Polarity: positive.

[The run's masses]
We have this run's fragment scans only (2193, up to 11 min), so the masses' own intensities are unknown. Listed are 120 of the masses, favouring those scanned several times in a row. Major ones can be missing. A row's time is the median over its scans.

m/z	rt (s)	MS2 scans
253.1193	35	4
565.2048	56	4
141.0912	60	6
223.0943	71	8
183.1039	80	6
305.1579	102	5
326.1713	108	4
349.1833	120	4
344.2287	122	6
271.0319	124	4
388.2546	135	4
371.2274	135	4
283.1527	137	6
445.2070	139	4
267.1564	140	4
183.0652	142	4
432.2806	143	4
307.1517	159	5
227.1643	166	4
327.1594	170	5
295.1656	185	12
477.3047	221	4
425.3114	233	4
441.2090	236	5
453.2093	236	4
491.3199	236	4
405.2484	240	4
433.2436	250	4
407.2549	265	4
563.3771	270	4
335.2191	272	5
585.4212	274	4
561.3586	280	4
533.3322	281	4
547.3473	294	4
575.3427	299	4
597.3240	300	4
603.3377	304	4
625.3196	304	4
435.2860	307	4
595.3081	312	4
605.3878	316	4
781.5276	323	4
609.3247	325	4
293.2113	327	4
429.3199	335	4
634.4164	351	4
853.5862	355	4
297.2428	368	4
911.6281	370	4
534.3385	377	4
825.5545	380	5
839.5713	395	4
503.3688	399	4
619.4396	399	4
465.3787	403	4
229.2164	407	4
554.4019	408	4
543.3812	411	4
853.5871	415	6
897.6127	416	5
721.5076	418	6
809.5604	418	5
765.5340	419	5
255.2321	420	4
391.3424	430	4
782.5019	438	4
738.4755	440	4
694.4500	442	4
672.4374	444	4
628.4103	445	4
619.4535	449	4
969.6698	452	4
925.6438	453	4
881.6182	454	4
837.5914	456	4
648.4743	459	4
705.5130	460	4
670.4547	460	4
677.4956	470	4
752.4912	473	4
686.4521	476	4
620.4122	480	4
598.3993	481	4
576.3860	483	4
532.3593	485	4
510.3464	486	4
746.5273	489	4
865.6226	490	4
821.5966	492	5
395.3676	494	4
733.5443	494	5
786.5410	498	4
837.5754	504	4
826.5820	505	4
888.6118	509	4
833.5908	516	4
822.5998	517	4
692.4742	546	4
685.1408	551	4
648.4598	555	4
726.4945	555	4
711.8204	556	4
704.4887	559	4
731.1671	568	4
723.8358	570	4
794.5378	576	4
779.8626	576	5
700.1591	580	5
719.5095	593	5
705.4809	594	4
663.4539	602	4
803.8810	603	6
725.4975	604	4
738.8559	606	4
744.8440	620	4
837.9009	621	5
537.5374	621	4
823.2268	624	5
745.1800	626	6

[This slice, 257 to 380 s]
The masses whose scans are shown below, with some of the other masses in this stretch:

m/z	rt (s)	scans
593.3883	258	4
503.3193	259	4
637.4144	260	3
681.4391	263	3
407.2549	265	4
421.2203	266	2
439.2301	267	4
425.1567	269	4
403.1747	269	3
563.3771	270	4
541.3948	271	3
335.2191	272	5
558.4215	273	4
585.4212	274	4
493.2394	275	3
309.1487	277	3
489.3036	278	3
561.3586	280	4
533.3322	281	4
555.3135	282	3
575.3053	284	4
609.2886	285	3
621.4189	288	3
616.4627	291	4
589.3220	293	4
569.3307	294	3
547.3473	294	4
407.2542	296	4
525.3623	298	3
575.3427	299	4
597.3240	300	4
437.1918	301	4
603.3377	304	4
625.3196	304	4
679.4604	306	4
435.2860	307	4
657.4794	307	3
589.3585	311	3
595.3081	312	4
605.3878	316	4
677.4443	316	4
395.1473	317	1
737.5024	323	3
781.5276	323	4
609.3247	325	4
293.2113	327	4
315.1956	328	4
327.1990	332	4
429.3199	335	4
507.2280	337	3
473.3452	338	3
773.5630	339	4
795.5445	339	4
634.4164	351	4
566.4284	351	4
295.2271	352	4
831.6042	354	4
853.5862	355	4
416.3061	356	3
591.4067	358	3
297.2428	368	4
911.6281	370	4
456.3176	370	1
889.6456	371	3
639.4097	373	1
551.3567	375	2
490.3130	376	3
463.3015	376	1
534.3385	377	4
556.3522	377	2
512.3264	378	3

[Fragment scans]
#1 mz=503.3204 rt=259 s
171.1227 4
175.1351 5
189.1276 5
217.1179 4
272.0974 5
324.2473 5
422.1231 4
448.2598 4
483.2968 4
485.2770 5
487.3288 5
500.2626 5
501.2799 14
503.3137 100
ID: No confident match or formula.

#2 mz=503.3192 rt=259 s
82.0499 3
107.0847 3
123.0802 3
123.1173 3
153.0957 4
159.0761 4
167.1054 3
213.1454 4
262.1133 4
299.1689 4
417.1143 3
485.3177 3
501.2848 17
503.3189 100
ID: By mass alone: 159.0761 C6H11N2O3+, 123.1173 C9H15+.

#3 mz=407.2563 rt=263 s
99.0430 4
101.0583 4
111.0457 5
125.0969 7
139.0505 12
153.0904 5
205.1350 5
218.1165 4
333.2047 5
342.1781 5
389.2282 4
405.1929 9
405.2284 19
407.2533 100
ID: By mass alone: 139.0505 C6H7N2O2+, 125.0969 C8H13O+.

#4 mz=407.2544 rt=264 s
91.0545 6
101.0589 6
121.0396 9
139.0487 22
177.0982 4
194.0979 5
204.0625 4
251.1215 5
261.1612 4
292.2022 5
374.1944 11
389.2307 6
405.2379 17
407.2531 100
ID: By mass alone: 91.0545 C7H7+. Often a marker: 91.0545 (benzyl or tropylium); isomers are possible.

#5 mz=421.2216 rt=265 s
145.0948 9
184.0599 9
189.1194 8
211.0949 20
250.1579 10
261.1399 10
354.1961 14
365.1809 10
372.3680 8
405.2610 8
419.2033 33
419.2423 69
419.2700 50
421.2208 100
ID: Ion formula probably C21H34NaO7+. This scan alone may not settle the call.

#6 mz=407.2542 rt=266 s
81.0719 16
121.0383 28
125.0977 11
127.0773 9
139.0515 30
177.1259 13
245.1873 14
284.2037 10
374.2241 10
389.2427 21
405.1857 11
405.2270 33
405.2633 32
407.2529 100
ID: No annotation.

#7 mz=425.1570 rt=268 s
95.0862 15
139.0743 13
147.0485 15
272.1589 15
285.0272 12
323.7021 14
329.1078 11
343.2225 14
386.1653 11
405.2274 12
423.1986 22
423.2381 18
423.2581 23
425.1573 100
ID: Ion formula probably C22H26NaO7+. This scan alone may not settle the call.

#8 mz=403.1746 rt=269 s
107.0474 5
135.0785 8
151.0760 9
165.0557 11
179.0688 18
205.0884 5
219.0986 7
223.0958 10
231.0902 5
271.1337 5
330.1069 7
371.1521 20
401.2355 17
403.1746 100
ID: Ion formula probably C22H27O7+.

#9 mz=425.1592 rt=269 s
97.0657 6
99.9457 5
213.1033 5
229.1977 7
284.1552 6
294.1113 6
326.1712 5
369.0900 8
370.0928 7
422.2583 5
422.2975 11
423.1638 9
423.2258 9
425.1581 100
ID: Ion formula probably C22H26NaO7+. This scan alone may not settle the call.

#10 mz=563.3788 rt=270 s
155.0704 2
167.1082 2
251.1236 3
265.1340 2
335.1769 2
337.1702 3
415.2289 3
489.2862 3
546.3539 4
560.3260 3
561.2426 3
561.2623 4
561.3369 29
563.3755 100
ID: Ion formula probably C27H56NaO10+. Another ion of the same compound would help confirm this.

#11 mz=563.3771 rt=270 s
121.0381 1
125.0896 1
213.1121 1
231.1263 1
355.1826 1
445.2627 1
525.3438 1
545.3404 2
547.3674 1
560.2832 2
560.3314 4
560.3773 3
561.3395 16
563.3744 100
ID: The ion is C27H56NaO10+. Another ion of the same compound would help confirm this.

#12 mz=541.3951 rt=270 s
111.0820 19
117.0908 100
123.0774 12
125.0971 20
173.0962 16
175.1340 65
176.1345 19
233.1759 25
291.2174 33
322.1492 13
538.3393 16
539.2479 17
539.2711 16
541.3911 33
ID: [M+H]+ of C27H56O10, probably PPG (9), CC(O)COC(C)COC(C)COC(C)COC(C)COC(C)COC(C)COC(C)COC(C)CO. Estimated probability 0.83. Likely class: Organooxygen compounds.
Structure candidates for C27H56O10 [M+H]+, most likely first:
- PPG (9), CC(O)COC(C)COC(C)COC(C)COC(C)COC(C)COC(C)COC(C)COC(C)CO (0.83)
- not listed (0.17)
Peak assignments:
- 117.0908: C6H13O2+
- 125.0971: C8H13O+
- 173.0962: C12H13O+
- 175.1340: C9H19O3+
- 233.1759: C12H25O4+
- 291.2174: C15H31O5+
- 541.3911: precursor

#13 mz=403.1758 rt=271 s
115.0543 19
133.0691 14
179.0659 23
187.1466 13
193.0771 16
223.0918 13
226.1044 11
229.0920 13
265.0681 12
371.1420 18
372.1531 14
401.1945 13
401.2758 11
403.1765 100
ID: Ion formula probably C22H27O7+. This scan alone may not settle the call.

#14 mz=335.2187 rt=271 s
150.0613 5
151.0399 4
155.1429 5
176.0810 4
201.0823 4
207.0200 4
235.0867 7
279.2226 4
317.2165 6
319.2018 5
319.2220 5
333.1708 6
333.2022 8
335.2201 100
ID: Ion formula probably C18H32NaO4+.

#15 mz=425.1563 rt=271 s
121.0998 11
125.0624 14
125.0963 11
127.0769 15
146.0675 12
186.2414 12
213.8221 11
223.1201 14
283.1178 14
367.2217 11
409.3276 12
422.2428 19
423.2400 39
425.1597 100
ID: Ion formula probably C22H26NaO7+. This scan alone may not settle the call. Some main peaks are unassigned, so the spectrum may be mixed.

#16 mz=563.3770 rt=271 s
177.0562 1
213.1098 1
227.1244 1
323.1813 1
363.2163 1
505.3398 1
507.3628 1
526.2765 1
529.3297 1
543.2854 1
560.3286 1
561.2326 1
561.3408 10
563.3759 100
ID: Elutes with scan 12, and together they fit one molecule, C27H56O10, as [M+H]+ there and [M+Na]+ here. That would make the ion C27H56NaO10+.

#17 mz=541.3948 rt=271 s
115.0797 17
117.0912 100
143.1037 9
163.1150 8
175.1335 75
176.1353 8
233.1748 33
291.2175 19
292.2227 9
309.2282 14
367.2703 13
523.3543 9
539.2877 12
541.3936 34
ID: [M+H]+ of C27H56O10, probably PPG (9), CC(O)COC(C)COC(C)COC(C)COC(C)COC(C)COC(C)COC(C)COC(C)CO. This scan alone may not settle the call. Estimated probability 0.78.
Structure candidates for C27H56O10 [M+H]+, most likely first:
- PPG (9), CC(O)COC(C)COC(C)COC(C)COC(C)COC(C)COC(C)COC(C)COC(C)CO (0.78)
- not listed (0.22)
Peak assignments:
- 117.0912: C6H13O2+
- 175.1335: C9H19O3+
- 233.1748: C12H25O4+
- 291.2175: C15H31O5+
- 309.2282: C15H33O6+
- 367.2703: C18H39O7+
- 541.3936: precursor

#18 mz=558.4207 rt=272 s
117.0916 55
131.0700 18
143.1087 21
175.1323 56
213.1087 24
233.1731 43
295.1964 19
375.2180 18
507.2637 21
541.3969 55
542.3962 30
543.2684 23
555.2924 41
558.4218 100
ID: Comes out with scan 12, and the two masses fit one molecule, C27H56O10, as [M+H]+ there and [M+NH4]+ here. So this ion is probably C27H60NO10+.

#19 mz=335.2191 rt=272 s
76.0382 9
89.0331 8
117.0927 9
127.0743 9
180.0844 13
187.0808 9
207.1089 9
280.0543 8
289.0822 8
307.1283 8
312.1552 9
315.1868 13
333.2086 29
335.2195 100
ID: Ion formula probably C18H32NaO4+. This scan alone may not settle the call.

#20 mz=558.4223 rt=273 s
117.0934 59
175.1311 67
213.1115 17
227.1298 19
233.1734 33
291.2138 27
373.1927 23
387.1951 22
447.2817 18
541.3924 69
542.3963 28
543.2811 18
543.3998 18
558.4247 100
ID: Elutes with scan 12, and the two masses fit one molecule, C27H56O10, as [M+H]+ there and [M+NH4]+ here. That would make the ion C27H60NO10+.

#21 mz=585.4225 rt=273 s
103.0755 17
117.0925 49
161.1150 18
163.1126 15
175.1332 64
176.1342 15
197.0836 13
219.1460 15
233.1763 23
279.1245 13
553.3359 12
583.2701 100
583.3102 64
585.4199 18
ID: Ion formula probably C29H61O11+. This scan alone may not settle the call.

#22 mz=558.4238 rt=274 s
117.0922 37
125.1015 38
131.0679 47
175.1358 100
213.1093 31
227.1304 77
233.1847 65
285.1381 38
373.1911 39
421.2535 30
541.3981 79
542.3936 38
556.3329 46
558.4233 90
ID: Comes out with scan 12, and together they fit one molecule, C27H56O10, as [M+H]+ there and [M+NH4]+ here. The ion is then C27H60NO10+.

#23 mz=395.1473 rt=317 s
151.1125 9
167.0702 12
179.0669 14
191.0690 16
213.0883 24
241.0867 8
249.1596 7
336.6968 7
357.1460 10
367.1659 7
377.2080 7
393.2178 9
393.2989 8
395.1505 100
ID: By mass alone: 151.1125 C10H15O+.

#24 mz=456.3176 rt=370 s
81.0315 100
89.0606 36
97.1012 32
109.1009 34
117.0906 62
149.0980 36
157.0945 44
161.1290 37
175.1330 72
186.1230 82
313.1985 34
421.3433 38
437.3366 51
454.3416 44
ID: Ion formula probably C21H46NO9+. This scan alone may not settle the call. Some main peaks are unassigned, so the spectrum may be mixed.

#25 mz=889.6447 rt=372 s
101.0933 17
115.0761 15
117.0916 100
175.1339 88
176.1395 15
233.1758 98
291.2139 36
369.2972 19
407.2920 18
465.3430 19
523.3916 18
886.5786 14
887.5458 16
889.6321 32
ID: Ion formula probably C45H93O16+. Estimated probability 0.61.
Structure candidates for C45H92O16 [M+H]+, most likely first:
- CC(O)COC(C)COC(C)COC(C)COC(C)COC(C)COC(C)COC(C)COC(C)COC(C)COC(C)COC(C)COC(C)COC(C)COC(C)CO (0.14)
- not listed (0.86)
Peak assignments:
- 115.0761: C6H11O2+
- 117.0916: C6H13O2+
- 175.1339: C9H19O3+
- 233.1758: C12H25O4+
- 465.3430: C24H49O8+

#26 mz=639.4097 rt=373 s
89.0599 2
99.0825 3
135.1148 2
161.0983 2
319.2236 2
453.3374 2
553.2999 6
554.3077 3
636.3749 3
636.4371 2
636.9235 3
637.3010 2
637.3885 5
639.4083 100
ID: Ion formula probably C33H60NaO10+. This scan alone may not settle the call.

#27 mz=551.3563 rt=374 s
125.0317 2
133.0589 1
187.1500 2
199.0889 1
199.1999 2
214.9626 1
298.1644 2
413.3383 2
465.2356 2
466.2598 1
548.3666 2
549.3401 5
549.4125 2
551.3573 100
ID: Ion formula probably C29H52NaO8+. Another ion of the same compound would help confirm this.

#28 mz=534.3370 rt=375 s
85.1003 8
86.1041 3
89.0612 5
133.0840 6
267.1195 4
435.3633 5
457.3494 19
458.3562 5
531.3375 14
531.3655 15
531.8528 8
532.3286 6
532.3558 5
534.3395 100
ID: Unassigned.

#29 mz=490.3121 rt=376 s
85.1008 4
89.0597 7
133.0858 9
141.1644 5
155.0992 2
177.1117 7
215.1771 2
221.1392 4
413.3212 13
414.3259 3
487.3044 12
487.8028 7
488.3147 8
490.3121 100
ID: By mass alone: 141.1644 C10H21+, 89.0597 C4H9O2+, 85.1008 C6H13+. Often a marker: 89.0597 (polyethylene glycol unit); isomers are possible.

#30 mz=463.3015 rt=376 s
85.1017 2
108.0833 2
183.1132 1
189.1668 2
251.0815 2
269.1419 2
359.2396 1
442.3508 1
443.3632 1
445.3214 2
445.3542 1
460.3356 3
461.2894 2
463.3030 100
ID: Ion formula probably C25H44NaO6+. Another ion of the same compound would help confirm this.

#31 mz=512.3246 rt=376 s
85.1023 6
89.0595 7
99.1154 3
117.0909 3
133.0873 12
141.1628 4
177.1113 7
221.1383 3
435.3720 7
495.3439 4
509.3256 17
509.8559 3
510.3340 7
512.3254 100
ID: By mass alone: 89.0595 C4H9O2+. Often a marker: 89.0595 (polyethylene glycol unit); isomers are possible.

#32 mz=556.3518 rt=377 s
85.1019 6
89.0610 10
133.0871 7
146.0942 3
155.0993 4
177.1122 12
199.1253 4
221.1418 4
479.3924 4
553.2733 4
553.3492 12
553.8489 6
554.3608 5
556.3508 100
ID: By mass alone: 85.1019 C6H13+.

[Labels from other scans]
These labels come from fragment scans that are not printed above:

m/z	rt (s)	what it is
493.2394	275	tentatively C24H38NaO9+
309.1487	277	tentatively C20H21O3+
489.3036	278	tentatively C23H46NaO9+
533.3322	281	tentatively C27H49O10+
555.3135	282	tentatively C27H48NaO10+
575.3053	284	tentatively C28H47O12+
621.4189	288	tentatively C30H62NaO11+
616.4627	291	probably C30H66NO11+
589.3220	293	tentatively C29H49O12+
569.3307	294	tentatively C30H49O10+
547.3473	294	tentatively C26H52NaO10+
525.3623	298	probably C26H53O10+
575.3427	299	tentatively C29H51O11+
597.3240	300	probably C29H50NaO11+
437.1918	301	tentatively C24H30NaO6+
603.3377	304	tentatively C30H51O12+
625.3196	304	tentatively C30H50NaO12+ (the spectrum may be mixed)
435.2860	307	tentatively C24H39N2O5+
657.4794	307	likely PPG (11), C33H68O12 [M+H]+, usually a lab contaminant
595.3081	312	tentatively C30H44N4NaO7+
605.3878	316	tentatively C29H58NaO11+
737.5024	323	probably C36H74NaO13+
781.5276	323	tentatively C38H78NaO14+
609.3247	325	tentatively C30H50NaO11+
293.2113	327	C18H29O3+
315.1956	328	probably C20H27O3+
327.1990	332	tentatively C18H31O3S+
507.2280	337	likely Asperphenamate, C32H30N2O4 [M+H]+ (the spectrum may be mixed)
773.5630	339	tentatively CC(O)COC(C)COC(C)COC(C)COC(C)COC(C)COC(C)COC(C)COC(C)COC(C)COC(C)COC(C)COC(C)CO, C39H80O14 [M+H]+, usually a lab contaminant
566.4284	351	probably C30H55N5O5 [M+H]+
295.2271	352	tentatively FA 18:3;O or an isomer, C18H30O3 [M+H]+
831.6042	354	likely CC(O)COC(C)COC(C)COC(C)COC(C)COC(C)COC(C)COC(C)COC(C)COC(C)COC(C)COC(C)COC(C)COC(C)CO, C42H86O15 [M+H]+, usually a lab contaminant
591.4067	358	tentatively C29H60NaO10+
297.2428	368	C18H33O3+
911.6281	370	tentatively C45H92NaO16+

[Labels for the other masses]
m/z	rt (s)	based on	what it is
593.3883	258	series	probably an ethoxylated polymer, in a series 44.026 Da apart in neutral mass
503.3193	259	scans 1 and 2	unassigned
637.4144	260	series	probably an ethoxylated polymer, in a series 44.026 Da apart in neutral mass
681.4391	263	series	probably an ethoxylated polymer, in a series 44.026 Da apart in neutral mass
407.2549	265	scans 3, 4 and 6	unassigned
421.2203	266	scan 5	tentatively C21H34NaO7+
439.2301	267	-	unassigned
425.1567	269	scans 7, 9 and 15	tentatively C22H26NaO7+
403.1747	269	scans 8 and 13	tentatively C22H27O7+
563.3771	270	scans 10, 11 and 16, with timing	probably [M+Na]+ of the molecule that gives 541.3948 (likely PPG (9)), usually a lab contaminant
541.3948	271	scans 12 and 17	likely PPG (9), C27H56O10 [M+H]+, usually a lab contaminant
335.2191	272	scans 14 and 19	tentatively C18H32NaO4+
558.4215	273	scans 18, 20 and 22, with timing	probably [M+NH4]+ of the molecule that gives 541.3948 (likely PPG (9)), usually a lab contaminant
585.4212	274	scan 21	tentatively C29H61O11+
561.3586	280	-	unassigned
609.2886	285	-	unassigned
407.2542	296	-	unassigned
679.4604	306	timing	probably [M+Na]+ of the molecule that gives 657.4794 (likely PPG (11)), usually a lab contaminant
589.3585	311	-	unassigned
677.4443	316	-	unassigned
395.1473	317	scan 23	unassigned
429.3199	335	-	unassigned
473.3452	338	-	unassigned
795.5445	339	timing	probably [M+Na]+ of the molecule that gives 773.5630 (C39H80O14), usually a lab contaminant
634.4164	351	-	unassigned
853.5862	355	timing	probably [M+Na]+ of the molecule that gives 831.6042 (C42H86O15), usually a lab contaminant
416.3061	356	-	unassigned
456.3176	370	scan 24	tentatively C21H46NO9+ (the spectrum may be mixed)
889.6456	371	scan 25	tentatively C45H93O16+
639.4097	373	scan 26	tentatively C33H60NaO10+, in a PEG-type series, so probably a contaminant
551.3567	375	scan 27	tentatively C29H52NaO8+, in a PEG-type series, so probably a contaminant
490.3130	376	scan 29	unassigned
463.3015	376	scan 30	tentatively C25H44NaO6+, in a PEG-type series, so probably a contaminant
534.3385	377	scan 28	unassigned
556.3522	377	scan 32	unassigned
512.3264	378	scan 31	unassigned

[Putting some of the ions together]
- At 271 s, 3 masses probably come from one molecule, likely PPG (9) (C27H56O10), usually a lab contaminant: 541.3948 [M+H]+, 563.3771 [M+Na]+ and 558.4215 [M+NH4]+.
- At 307 s, 2 masses probably come from one molecule, likely PPG (11) (C33H68O12), usually a lab contaminant: 657.4794 [M+H]+ and 679.4604 [M+Na]+.
- At 339 s, 2 masses probably come from one molecule, tentatively CC(O)COC(C)COC(C)COC(C)COC(C)COC(C)COC(C)COC(C)COC(C)COC(C)COC(C)COC(C)COC(C)CO (C39H80O14), usually a lab contaminant: 773.5630 [M+H]+ and 795.5445 [M+Na]+.
- At 354 s, 2 masses probably come from one molecule, likely CC(O)COC(C)COC(C)COC(C)COC(C)COC(C)COC(C)COC(C)COC(C)COC(C)COC(C)COC(C)COC(C)COC(C)CO (C42H86O15), usually a lab contaminant: 831.6042 [M+H]+ and 853.5862 [M+Na]+.